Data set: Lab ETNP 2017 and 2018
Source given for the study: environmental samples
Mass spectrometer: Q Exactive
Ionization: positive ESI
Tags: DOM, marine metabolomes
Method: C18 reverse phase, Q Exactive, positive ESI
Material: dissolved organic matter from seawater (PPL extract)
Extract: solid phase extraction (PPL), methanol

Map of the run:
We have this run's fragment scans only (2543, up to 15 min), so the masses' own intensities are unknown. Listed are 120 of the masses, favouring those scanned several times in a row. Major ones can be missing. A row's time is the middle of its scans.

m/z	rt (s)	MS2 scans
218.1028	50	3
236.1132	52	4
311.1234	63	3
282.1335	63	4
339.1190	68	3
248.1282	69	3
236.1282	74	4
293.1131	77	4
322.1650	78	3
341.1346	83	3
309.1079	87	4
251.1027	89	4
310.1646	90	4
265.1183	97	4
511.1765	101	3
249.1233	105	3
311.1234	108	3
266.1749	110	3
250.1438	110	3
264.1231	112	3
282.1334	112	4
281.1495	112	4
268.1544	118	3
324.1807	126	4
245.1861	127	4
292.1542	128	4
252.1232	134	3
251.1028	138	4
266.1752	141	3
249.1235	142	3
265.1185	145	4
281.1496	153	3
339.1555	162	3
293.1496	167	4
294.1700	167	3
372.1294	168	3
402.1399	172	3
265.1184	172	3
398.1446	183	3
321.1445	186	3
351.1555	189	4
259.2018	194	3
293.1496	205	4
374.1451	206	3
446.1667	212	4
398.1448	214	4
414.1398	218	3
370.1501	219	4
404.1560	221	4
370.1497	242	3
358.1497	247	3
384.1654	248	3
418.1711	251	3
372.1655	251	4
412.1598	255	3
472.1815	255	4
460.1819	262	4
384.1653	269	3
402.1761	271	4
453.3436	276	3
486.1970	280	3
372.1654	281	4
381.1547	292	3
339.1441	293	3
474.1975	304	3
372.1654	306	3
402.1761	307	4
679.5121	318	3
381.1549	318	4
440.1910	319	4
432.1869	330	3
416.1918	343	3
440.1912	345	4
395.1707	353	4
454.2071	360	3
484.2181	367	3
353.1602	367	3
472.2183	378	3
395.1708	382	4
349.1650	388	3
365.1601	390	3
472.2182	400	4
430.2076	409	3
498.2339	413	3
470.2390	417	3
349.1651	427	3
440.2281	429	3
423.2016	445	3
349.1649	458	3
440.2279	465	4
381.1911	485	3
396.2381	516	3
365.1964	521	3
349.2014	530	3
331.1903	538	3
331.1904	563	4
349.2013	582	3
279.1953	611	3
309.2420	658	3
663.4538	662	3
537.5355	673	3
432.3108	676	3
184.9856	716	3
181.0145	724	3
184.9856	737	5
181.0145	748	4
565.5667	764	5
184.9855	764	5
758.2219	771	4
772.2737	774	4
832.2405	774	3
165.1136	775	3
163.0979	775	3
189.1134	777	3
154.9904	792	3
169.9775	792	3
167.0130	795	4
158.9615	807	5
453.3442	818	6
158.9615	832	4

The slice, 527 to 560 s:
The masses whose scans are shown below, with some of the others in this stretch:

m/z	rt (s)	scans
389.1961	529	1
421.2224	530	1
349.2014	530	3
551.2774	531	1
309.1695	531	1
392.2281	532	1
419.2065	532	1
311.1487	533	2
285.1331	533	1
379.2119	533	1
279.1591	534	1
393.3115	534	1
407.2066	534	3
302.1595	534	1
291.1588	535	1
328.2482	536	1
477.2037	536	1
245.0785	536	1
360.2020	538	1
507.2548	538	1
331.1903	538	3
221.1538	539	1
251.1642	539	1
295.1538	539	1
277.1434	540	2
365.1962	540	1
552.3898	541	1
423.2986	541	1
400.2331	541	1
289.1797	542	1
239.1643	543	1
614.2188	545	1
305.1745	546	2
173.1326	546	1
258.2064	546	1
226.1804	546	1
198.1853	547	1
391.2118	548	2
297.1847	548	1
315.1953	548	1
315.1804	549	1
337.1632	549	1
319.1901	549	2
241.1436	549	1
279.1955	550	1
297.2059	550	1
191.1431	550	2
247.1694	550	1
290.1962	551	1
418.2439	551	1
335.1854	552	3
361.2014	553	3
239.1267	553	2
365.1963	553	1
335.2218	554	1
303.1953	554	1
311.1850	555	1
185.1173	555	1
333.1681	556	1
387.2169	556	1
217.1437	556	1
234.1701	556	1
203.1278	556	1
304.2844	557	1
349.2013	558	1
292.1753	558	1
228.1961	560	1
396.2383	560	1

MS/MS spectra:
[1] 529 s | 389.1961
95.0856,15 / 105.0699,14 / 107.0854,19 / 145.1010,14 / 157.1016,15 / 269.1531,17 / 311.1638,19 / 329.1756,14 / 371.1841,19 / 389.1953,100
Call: Composition C22H29O6+; not identified further. (p = 1.00).
Peak formulas, by exact mass:
95.0856 C7H11+
105.0699 C8H9+
107.0854 C8H11+
145.1010 C11H13+
157.1016 C12H13+
269.1531 C18H21O2+
311.1638 C20H23O3+ (C2H6O3 lost)
329.1756 C20H25O4+ (C2H4O2 lost)
371.1841 C22H27O5+ (H2O lost)
389.1953 precursor

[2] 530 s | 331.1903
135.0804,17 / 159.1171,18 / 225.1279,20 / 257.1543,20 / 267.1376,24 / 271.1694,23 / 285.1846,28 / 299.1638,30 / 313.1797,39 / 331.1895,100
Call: Composition C20H27O4+; not identified further. (p = 0.99).
Peak formulas, by exact mass:
135.0804 C9H11O+
159.1171 C12H15+
225.1279 C16H17O+
257.1543 C17H21O2+ (C3H6O2 lost)
267.1376 C18H19O2+
271.1694 C18H23O2+ (C2H4O2 lost)
285.1846 C19H25O2+ (CH2O2 lost)
299.1638 C19H23O3+ (CH4O lost)
313.1797 C20H25O3+ (H2O lost)
331.1895 precursor

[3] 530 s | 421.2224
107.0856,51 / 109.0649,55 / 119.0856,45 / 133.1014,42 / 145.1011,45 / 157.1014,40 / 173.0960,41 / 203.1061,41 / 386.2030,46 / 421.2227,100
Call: Composition C23H33O7+; not identified further. (p = 1.00).
Peak formulas, by exact mass:
107.0856 C8H11+
109.0649 C7H9O+
119.0856 C9H11+
133.1014 C10H13+
145.1011 C11H13+
157.1014 C12H13+
173.0960 C12H13O+
203.1061 C13H15O2+
421.2227 precursor

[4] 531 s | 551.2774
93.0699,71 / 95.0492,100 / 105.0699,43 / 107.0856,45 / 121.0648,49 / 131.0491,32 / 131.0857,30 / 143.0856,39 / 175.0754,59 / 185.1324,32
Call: Fragments with one fitting formula: 143.0856 C11H11+, 131.0857 C10H11+, 121.0648 C8H9O+, 107.0856 C8H11+, 105.0699 C8H9+, 95.0492 C6H7O+, 93.0699 C7H9+. Formula candidates: C36H39O5+ 0.12. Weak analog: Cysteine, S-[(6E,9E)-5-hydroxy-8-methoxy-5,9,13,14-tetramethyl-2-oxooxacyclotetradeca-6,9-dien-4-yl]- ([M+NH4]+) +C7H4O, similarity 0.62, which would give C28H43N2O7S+.

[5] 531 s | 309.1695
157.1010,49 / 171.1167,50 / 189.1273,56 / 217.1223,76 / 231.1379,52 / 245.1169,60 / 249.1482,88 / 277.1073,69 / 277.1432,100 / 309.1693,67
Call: Composition C17H25O5+; not identified further. (p = 0.99).
Peak formulas, by exact mass:
157.1010 C12H13+
171.1167 C13H15+
189.1273 C13H17O+
217.1223 C14H17O2+ (C3H8O3 lost)
231.1379 C15H19O2+ (C2H6O3 lost)
245.1169 C15H17O3+
249.1482 C15H21O3+ (C2H4O2 lost)
277.1432 C16H21O4+ (CH4O lost)
309.1693 precursor

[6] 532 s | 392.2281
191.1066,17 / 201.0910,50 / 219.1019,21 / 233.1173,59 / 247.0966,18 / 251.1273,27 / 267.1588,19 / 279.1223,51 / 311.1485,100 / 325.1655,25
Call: C18H34NO8+; most likely C18H30O8 as [M+NH4]+. No structure assigned. (p = 0.97).
Peak formulas, by exact mass:
191.1066 C12H15O2+
201.0910 C13H13O2+
267.1588 C15H23O4+
279.1223 C15H19O5+
311.1485 C16H23O6+
325.1655 C17H25O6+
Possible structures for C18H30O8 [M+NH4]+ (probability):
tetramethyl decane-1,1,10,10-tetracarboxylate, COC(=O)C(CCCCCCCCC(C(=O)OC)C(=O)OC)C(=O)OC, p=10%
tetramethyl decane-1,5,6,10-tetracarboxylate, COC(=O)CCCCC(C(=O)OC)C(CCCCC(=O)OC)C(=O)OC, p=5%
other, p=85%

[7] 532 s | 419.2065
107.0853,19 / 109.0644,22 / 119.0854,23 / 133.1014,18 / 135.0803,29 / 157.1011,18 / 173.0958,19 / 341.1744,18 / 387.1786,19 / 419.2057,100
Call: Composition C23H31O7+; not identified further. (p = 0.99).
Peak formulas, by exact mass:
107.0853 C8H11+
109.0644 C7H9O+
119.0854 C9H11+
133.1014 C10H13+
135.0803 C9H11O+
157.1011 C12H13+
173.0958 C12H13O+
341.1744 C21H25O4+ (C2H6O3 lost)
387.1786 C22H27O6+ (CH4O lost)
419.2057 precursor

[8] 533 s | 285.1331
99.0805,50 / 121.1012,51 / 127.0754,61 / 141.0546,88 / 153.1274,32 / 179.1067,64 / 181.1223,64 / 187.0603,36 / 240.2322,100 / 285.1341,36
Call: C14H21O6+; most likely C14H20O6 as [M+H]+. No structure assigned. (p = 0.91).
Peak formulas, by exact mass:
99.0805 C6H11O+
121.1012 C9H13+
127.0754 C7H11O2+
141.0546 C7H9O3+
153.1274 C10H17O+
179.1067 C11H15O2+
181.1223 C11H17O2+
187.0603 C8H11O5+ (C6H10O lost)
285.1341 precursor

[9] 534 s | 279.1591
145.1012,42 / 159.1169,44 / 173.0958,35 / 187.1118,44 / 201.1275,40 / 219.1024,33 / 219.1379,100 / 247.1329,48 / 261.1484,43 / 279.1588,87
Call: Composition C16H23O4+; not identified further. (p = 1.00).
Peak formulas, by exact mass:
145.1012 C11H13+
159.1169 C12H15+
173.0958 C12H13O+
187.1118 C13H15O+ (C3H8O3 lost)
201.1275 C14H17O+ (C2H6O3 lost)
219.1024 C13H15O3+ (C3H8O lost)
219.1379 C14H19O2+ (C2H4O2 lost)
247.1329 C15H19O3+ (CH4O lost)
261.1484 C16H21O3+ (H2O lost)
279.1588 precursor

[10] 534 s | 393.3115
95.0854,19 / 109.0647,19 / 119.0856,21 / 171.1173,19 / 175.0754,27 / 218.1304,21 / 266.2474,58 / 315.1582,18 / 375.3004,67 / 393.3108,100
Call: Best ion formula, uncertain: C23H41N2O3+. (p = 0.64).
Peak formulas, by exact mass:
95.0854 C7H11+
109.0647 C7H9O+
119.0856 C9H11+
171.1173 C13H15+
175.0754 C11H11O2+
218.1304 C14H18O2+•
266.2474 C17H32NO+
375.3004 C23H39N2O2+ (H2O lost)
393.3108 precursor

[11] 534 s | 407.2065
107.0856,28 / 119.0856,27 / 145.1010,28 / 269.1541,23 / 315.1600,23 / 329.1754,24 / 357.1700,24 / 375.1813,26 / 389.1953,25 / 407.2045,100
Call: C22H31O7+; most likely C22H30O7 as [M+H]+. No structure assigned. (p = 0.81).
Peak formulas, by exact mass:
107.0856 C8H11+
119.0856 C9H11+
145.1010 C11H13+
269.1541 C18H21O2+
315.1600 C19H23O4+ (C3H8O3 lost)
329.1754 C20H25O4+ (C2H6O3 lost)
357.1700 C21H25O5+
375.1813 C21H27O6+ (CH4O lost)
389.1953 C22H29O6+ (H2O lost)
407.2045 precursor

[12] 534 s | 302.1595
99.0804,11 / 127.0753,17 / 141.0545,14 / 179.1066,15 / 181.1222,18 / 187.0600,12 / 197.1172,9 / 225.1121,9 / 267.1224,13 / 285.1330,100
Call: Comes out with scan 8, and together they fit one molecule, C14H20O6, as [M+H]+ there and [M+NH4]+ here. So this ion is probably C14H24NO6+.
Peak formulas, by exact mass:
99.0804 C6H11O+
127.0753 C7H11O2+
141.0545 C7H9O3+
179.1066 C11H15O2+
181.1222 C11H17O2+
187.0600 C8H11O5+
197.1172 C11H17O3+
225.1121 C12H17O4+ (C2H7NO2 lost)
267.1224 C14H19O5+ (H2O + NH3 lost)
285.1330 C14H21O6+ (NH3 lost)

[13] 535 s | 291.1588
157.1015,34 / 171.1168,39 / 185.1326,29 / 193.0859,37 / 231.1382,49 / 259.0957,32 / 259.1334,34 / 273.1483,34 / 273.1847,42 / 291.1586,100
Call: Composition C17H23O4+; not identified further. (p = 1.00).
Peak formulas, by exact mass:
157.1015 C12H13+
171.1168 C13H15+
185.1326 C14H17+
193.0859 C11H13O3+ (C6H10O lost)
231.1382 C15H19O2+ (C2H4O2 lost)
259.1334 C16H19O3+ (CH4O lost)
273.1483 C17H21O3+ (H2O lost)
291.1586 precursor

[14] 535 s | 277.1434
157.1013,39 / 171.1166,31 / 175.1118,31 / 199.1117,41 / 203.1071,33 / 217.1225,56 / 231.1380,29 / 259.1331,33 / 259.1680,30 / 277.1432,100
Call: Composition C16H21O4+; not identified further. (p = 1.00).
Peak formulas, by exact mass:
157.1013 C12H13+
171.1166 C13H15+
175.1118 C12H15O+
199.1117 C14H15O+ (C2H6O3 lost)
203.1071 C13H15O2+ (C3H6O2 lost)
217.1225 C14H17O2+ (C2H4O2 lost)
231.1380 C15H19O2+ (CH2O2 lost)
259.1331 C16H19O3+ (H2O lost)
277.1432 precursor

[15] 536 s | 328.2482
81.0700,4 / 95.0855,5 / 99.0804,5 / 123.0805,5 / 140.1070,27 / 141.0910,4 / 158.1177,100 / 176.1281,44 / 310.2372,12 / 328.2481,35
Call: C18H33NO4, [M+H]+: CC(C)CC1NC(=O)CCCCCCCC(C)OC(=O)CC1O or an isomer (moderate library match).
Peak formulas, by exact mass:
123.0805 C8H11O+
140.1070 C8H14NO+
158.1177 C8H16NO2+
176.1281 C8H18NO3+
310.2372 C18H32NO3+ (H2O lost)
328.2481 precursor

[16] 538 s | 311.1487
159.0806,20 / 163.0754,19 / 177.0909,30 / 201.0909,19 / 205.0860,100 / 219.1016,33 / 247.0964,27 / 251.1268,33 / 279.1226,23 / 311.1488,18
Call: C16H23O6+; most likely C16H22O6 as [M+H]+. No structure assigned. (p = 0.96).
Peak formulas, by exact mass:
159.0806 C11H11O+
163.0754 C10H11O2+
177.0909 C11H13O2+
201.0909 C13H13O2+
205.0860 C12H13O3+
219.1016 C13H15O3+ (C3H8O3 lost)
247.0964 C14H15O4+
251.1268 C14H19O4+ (C2H4O2 lost)
279.1226 C15H19O5+ (CH4O lost)
311.1488 precursor
Possible structures for C16H22O6 [M+H]+ (probability):
COC(=O)CCc1oc(CCCC(C)=O)c(C)c1C(=O)OC, p=8%
trimethyl 6,7-dimethylidenecyclooctane-1,1,4-tricarboxylate, C=C1CC(C(=O)OC)CCC(C(=O)OC)(C(=O)OC)CC1=C, p=3%
other, p=89%

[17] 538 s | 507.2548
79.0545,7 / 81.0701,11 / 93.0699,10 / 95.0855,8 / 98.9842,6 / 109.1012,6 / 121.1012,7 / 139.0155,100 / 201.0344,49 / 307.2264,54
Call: Fragments with one fitting formula: 121.1012 C9H13+, 109.1012 C8H13+, 95.0855 C7H11+, 93.0699 C7H9+, 81.0701 C6H9+, 79.0545 C6H7+.

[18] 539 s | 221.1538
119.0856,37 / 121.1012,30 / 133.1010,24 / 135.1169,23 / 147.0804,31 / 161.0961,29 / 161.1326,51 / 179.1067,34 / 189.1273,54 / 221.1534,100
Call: Composition C14H21O2+; not identified further. (p = 1.00).
Peak formulas, by exact mass:
119.0856 C9H11+
121.1012 C9H13+
133.1010 C10H13+ (C4H8O2 lost)
135.1169 C10H15+ (C4H6O2 lost)
147.0804 C10H11O+ (C4H10O lost)
161.0961 C11H13O+ (C3H8O lost)
161.1326 C12H17+ (C2H4O2 lost)
179.1067 C11H15O2+ (C3H6 lost)
189.1273 C13H17O+ (CH4O lost)
221.1534 precursor

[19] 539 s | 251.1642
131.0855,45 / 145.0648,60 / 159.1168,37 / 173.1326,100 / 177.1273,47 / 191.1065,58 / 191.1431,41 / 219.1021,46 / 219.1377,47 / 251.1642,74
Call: C15H23O3+; most likely C15H22O3 as [M+H]+. No structure assigned. (p = 0.83).
Peak formulas, by exact mass:
131.0855 C10H11+
159.1168 C12H15+ (C3H8O3 lost)
173.1326 C13H17+ (C2H6O3 lost)
177.1273 C12H17O+ (C3H6O2 lost)
191.1065 C12H15O2+ (C3H8O lost)
191.1431 C13H19O+ (C2H4O2 lost)
219.1377 C14H19O2+ (CH4O lost)
251.1642 precursor
Possible structures for C15H22O3 [M+H]+ (probability):
C=C1C2CCC(C)(C)C1CCC(=O)C2C(=O)OC, p=4%
COC(=O)CC(=O)C=CC1C(C)=CCCC1(C)C, p=4%
COC(=O)CC1CC2C(C)=CCCC2(C)CC1=O, p=4%
COC(=O)C=C1CCC(C)=CCCC(C)=CCO1, p=4%
other, p=84%

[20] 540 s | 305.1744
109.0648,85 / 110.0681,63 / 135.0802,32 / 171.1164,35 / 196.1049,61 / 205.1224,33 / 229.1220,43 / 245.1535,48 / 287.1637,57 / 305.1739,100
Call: Composition C18H25O4+; not identified further. (p = 1.00).
Peak formulas, by exact mass:
109.0648 C7H9O+
135.0802 C9H11O+
171.1164 C13H15+
205.1224 C13H17O2+
229.1220 C15H17O2+ (C3H8O2 lost)
245.1535 C16H21O2+ (C2H4O2 lost)
287.1637 C18H23O3+ (H2O lost)
305.1739 precursor

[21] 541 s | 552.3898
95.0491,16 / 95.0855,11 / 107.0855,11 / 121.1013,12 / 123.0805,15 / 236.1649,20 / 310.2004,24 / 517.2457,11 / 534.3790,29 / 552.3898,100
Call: Composition C31H54NO7+; not identified further. (p = 0.93).
Peak formulas, by exact mass:
95.0491 C6H7O+
95.0855 C7H11+
107.0855 C8H11+
121.1013 C9H13+
123.0805 C8H11O+
236.1649 C14H22NO2+
310.2004 C17H28NO4+
534.3790 C31H52NO6+ (H2O lost)
552.3898 precursor

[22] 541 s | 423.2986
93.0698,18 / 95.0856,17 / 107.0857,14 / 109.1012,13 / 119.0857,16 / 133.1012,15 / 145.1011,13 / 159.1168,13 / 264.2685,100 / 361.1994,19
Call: C20H44N2O5P+; most likely C20H43N2O5P as [M+H]+. No structure assigned. This scan alone may not settle the call. (p = 0.80).
Peak formulas, by exact mass:
93.0698 C7H9+
95.0856 C7H11+
107.0857 C8H11+
109.1012 C8H13+
119.0857 C9H11+
133.1012 C10H13+
145.1011 C11H13+
159.1168 C12H15+
264.2685 C18H34N+
Possible structures for C20H43N2O5P [M+H]+ (probability):
Sphingosyl PE (d18:1), CCCCCCCCCCCCCC=CC(O)C(N)COP(=O)(O)OCCN, p=28%
other, p=72%

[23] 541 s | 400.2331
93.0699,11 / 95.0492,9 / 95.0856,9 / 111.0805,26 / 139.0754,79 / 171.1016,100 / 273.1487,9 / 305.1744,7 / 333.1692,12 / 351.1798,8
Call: C20H34NO7+; most likely C20H30O7 as [M+NH4]+. No structure assigned. (p = 0.98).
Peak formulas, by exact mass:
93.0699 C7H9+
95.0492 C6H7O+
95.0856 C7H11+
111.0805 C7H11O+
139.0754 C8H11O2+
171.1016 C9H15O3+
273.1487 C17H21O3+
305.1744 C18H25O4+
333.1692 C19H25O5+
351.1798 C19H27O6+

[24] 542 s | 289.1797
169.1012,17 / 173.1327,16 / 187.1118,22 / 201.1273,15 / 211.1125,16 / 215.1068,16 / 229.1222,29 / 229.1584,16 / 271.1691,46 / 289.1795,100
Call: Composition C18H25O3+; not identified further. (p = 0.98).
Peak formulas, by exact mass:
169.1012 C13H13+
173.1327 C13H17+
187.1118 C13H15O+
201.1273 C14H17O+ (C4H8O2 lost)
211.1125 C15H15O+
215.1068 C14H15O2+ (C4H10O lost)
229.1222 C15H17O2+ (C3H8O lost)
229.1584 C16H21O+ (C2H4O2 lost)
271.1691 C18H23O2+ (H2O lost)
289.1795 precursor

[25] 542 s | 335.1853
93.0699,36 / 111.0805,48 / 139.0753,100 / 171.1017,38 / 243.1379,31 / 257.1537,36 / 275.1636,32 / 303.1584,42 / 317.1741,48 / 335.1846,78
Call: Composition C19H27O5+; not identified further. (p = 1.00).
Peak formulas, by exact mass:
93.0699 C7H9+
111.0805 C7H11O+
139.0753 C8H11O2+
171.1017 C9H15O3+
243.1379 C16H19O2+ (C3H8O3 lost)
257.1537 C17H21O2+ (C2H6O3 lost)
275.1636 C17H23O3+ (C2H4O2 lost)
303.1584 C18H23O4+ (CH4O lost)
317.1741 C19H25O4+ (H2O lost)
335.1846 precursor

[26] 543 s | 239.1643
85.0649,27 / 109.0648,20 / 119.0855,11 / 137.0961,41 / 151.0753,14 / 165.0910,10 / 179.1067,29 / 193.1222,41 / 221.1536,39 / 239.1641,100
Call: Composition C14H23O3+; not identified further. (p = 1.00).
Peak formulas, by exact mass:
85.0649 C5H9O+
109.0648 C7H9O+
119.0855 C9H11+
137.0961 C9H13O+
151.0753 C9H11O2+ (C5H12O lost)
165.0910 C10H13O2+ (C4H10O lost)
179.1067 C11H15O2+ (C3H8O lost)
193.1222 C12H17O2+ (C2H6O lost)
221.1536 C14H21O2+ (H2O lost)
239.1641 precursor

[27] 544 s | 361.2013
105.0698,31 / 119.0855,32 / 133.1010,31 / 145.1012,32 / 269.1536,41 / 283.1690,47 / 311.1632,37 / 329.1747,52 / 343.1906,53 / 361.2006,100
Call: Composition C21H29O5+; not identified further. (p = 1.00).
Peak formulas, by exact mass:
105.0698 C8H9+
119.0855 C9H11+
133.1010 C10H13+
145.1012 C11H13+
269.1536 C18H21O2+ (C3H8O3 lost)
283.1690 C19H23O2+ (C2H6O3 lost)
311.1632 C20H23O3+
329.1747 C20H25O4+ (CH4O lost)
343.1906 C21H27O4+ (H2O lost)
361.2006 precursor

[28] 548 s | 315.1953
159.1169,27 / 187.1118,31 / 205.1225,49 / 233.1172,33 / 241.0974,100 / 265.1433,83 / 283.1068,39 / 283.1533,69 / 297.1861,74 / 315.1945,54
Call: Composition C20H27O3+; not identified further. (p = 0.96).
Peak formulas, by exact mass:
159.1169 C12H15+
187.1118 C13H15O+
205.1225 C13H17O2+
233.1172 C14H17O3+ (C6H10 lost)
297.1861 C20H25O2+ (H2O lost)
315.1945 precursor

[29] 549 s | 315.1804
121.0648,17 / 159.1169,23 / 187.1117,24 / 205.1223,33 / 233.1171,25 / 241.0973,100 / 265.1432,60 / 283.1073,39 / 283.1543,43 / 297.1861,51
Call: Best ion formula, uncertain: C16H27O6+. (p = 0.81).
Peak formulas, by exact mass:
121.0648 C8H9O+
159.1169 C12H15+
187.1117 C13H15O+
205.1223 C13H17O2+
233.1171 C14H17O3+
265.1432 C15H21O4+
283.1543 C15H23O5+ (CH4O lost)

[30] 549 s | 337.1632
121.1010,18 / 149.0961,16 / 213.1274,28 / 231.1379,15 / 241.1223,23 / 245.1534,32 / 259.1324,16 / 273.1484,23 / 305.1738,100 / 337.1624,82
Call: Best ion formula, uncertain: C16H26NaO6+. Another ion of the same compound would help confirm this. (p = 0.74).
Peak formulas, by exact mass:
121.1010 C9H13+
149.0961 C10H13O+
213.1274 C15H17O+
231.1379 C15H19O2+
241.1223 C16H17O2+
245.1534 C16H21O2+
259.1324 C16H19O3+
337.1624 precursor

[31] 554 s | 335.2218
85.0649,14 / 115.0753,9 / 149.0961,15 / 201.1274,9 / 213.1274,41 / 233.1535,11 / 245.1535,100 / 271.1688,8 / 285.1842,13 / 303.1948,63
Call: C20H31O4+; most likely C20H30O4 as [M+H]+. No structure assigned. (p = 0.84).
Peak formulas, by exact mass:
85.0649 C5H9O+
115.0753 C6H11O2+
149.0961 C10H13O+
201.1274 C14H17O+
233.1535 C15H21O2+
245.1535 C16H21O2+ (C4H10O2 lost)
271.1688 C18H23O2+
285.1842 C19H25O2+
303.1948 C19H27O3+ (CH4O lost)

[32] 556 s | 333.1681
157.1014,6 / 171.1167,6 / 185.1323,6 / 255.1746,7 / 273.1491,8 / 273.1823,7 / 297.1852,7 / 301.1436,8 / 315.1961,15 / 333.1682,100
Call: Composition C19H25O5+; not identified further. This scan alone may not settle the call. (p = 0.94).
Peak formulas, by exact mass:
157.1014 C12H13+
171.1167 C13H15+
185.1323 C14H17+
255.1746 C18H23O+ (CH2O4 lost)
273.1491 C17H21O3+ (C2H4O2 lost)
301.1436 C18H21O4+ (CH4O lost)
333.1682 precursor

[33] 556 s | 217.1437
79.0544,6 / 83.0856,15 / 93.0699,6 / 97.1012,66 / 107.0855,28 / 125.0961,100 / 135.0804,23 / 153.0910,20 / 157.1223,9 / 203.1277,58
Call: Likely Dimethyl azelate, COC(=O)CCCCCCCC(=O)OC (C11H20O4, [M+H]+). (p = 0.71). Class: Fatty Acyls.
Peak formulas, by exact mass:
79.0544 C6H7+
83.0856 C6H11+
93.0699 C7H9+
97.1012 C7H13+
107.0855 C8H11+
125.0961 C8H13O+ (C3H8O3 lost)
135.0804 C9H11O+
153.0910 C9H13O2+
157.1223 C9H17O2+ from *CCCCCCCC(=O)OC
203.1277 C10H19O4+ (CH2 lost)
Possible structures for C11H20O4 [M+H]+ (probability):
Dimethyl azelate, COC(=O)CCCCCCCC(=O)OC, p=71%
10-Methoxy-10-oxodecanoic acid, COC(=O)CCCCCCCCC(=O)O, p=4%
other, p=25%

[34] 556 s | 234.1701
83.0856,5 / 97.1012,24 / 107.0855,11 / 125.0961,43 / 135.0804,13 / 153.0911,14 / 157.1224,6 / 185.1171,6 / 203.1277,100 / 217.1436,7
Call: Elutes with scan 33, and the two masses fit one molecule, C11H20O4, as [M+H]+ there and [M+NH4]+ here. Tentatively Dimethyl azelate, COC(=O)CCCCCCCC(=O)OC (C11H20O4, [M+NH4]+). (p = 0.52). Class: Fatty Acyls.
Peak formulas, by exact mass:
83.0856 C6H11+
97.1012 C7H13+
107.0855 C8H11+
125.0961 C8H13O+
135.0804 C9H11O+
153.0911 C9H13O2+
157.1224 C9H17O2+ (C2H7NO2 lost)
185.1171 C10H17O3+
203.1277 C10H19O4+ (CH5N lost)
217.1436 C11H21O4+ (NH3 lost)
Possible structures for C11H20O4 [M+NH4]+ (probability):
Dimethyl azelate, COC(=O)CCCCCCCC(=O)OC, p=52%
10-Methoxy-10-oxodecanoic acid, COC(=O)CCCCCCCCC(=O)O, p=6%
other, p=42%

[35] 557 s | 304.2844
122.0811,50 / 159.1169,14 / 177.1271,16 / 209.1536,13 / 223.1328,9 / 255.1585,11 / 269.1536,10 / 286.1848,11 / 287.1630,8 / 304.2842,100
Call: Composition C17H38NO3+; not identified further. This scan alone may not settle the call.

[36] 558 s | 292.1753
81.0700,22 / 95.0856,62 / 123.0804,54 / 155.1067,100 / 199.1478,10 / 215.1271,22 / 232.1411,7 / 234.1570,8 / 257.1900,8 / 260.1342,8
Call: Composition C13H26NO6+; not identified further. (p = 1.00).
Peak formulas, by exact mass:
81.0700 C6H9+
95.0856 C7H11+
123.0804 C8H11O+
155.1067 C9H15O2+
215.1271 C11H19O4+ (C2H7NO2 lost)

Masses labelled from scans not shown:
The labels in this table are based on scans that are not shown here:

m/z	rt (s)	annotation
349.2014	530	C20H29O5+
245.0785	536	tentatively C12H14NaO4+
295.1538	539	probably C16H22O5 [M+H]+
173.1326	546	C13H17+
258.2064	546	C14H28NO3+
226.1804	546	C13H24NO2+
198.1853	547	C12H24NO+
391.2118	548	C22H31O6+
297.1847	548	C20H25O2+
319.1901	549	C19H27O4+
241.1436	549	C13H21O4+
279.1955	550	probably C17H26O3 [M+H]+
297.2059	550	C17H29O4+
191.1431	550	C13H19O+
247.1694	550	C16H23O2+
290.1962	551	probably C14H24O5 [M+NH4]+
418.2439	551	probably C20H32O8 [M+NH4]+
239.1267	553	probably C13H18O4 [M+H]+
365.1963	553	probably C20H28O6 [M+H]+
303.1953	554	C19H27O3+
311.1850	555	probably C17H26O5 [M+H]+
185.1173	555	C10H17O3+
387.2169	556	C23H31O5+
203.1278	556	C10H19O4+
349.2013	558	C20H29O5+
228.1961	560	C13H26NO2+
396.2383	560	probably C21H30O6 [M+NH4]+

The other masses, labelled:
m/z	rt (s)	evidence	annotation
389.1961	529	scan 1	C22H29O6+
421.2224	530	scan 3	C23H33O7+
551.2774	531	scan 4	not assigned
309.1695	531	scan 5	C17H25O5+
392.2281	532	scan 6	probably C18H30O8 [M+NH4]+
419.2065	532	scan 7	C23H31O7+
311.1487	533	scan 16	probably C16H22O6 [M+H]+
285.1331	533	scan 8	probably C14H20O6 [M+H]+
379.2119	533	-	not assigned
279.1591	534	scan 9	C16H23O4+
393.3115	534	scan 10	tentatively C23H41N2O3+
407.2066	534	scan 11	probably C22H30O7 [M+H]+
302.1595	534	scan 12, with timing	probably [M+NH4]+ of the molecule that gives 285.1331 (C14H20O6)
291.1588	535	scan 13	C17H23O4+
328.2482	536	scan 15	tentatively CC(C)CC1NC(=O)CCCCCCCC(C)OC(=O)CC1O or an isomer, C18H33NO4 [M+H]+
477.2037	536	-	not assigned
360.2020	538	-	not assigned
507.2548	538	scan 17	not assigned
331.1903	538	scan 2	C20H27O4+
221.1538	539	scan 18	C14H21O2+
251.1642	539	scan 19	probably C15H22O3 [M+H]+
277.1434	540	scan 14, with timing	probably [M+H-H2O]+ of the molecule that gives 295.1538 (C16H22O5)
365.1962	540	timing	probably [M+H-H2O]+ of the molecule that gives 400.2331 (C20H30O7)
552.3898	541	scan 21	C31H54NO7+
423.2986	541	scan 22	probably C20H43N2O5P [M+H]+
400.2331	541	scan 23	probably C20H30O7 [M+NH4]+
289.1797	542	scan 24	C18H25O3+
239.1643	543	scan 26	C14H23O3+
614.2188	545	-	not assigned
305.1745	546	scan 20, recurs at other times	C18H25O4+ (perhaps background, or a peak's tail)
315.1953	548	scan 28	C20H27O3+
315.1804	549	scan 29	tentatively C16H27O6+
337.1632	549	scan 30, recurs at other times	tentatively C16H26NaO6+ (perhaps background, or a peak's tail)
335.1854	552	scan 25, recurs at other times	C19H27O5+ (perhaps background, or a peak's tail)
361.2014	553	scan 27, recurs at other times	C21H29O5+ (perhaps background, or a peak's tail)
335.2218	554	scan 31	probably C20H30O4 [M+H]+
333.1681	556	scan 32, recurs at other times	probably C19H25O5+ (perhaps background, or a peak's tail)
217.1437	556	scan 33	likely Dimethyl azelate, C11H20O4 [M+H]+
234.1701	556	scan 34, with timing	probably [M+NH4]+ of the molecule that gives 217.1437 (likely Dimethyl azelate)
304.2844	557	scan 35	probably C17H38NO3+
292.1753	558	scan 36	C13H26NO6+

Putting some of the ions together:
- At 533 s, 2 masses probably come from one molecule, C14H20O6: 285.1331 [M+H]+ and 302.1595 [M+NH4]+.
- At 539 s, 2 masses probably come from one molecule, C16H22O5: 295.1538 [M+H]+ and 277.1434 [M+H-H2O]+.
- At 541 s, 2 masses probably come from one molecule, C20H30O7: 400.2331 [M+NH4]+ and 365.1962 [M+H-H2O]+.
- At 556 s, 2 masses probably come from one molecule, likely Dimethyl azelate (C11H20O4): 217.1437 [M+H]+ and 234.1701 [M+NH4]+.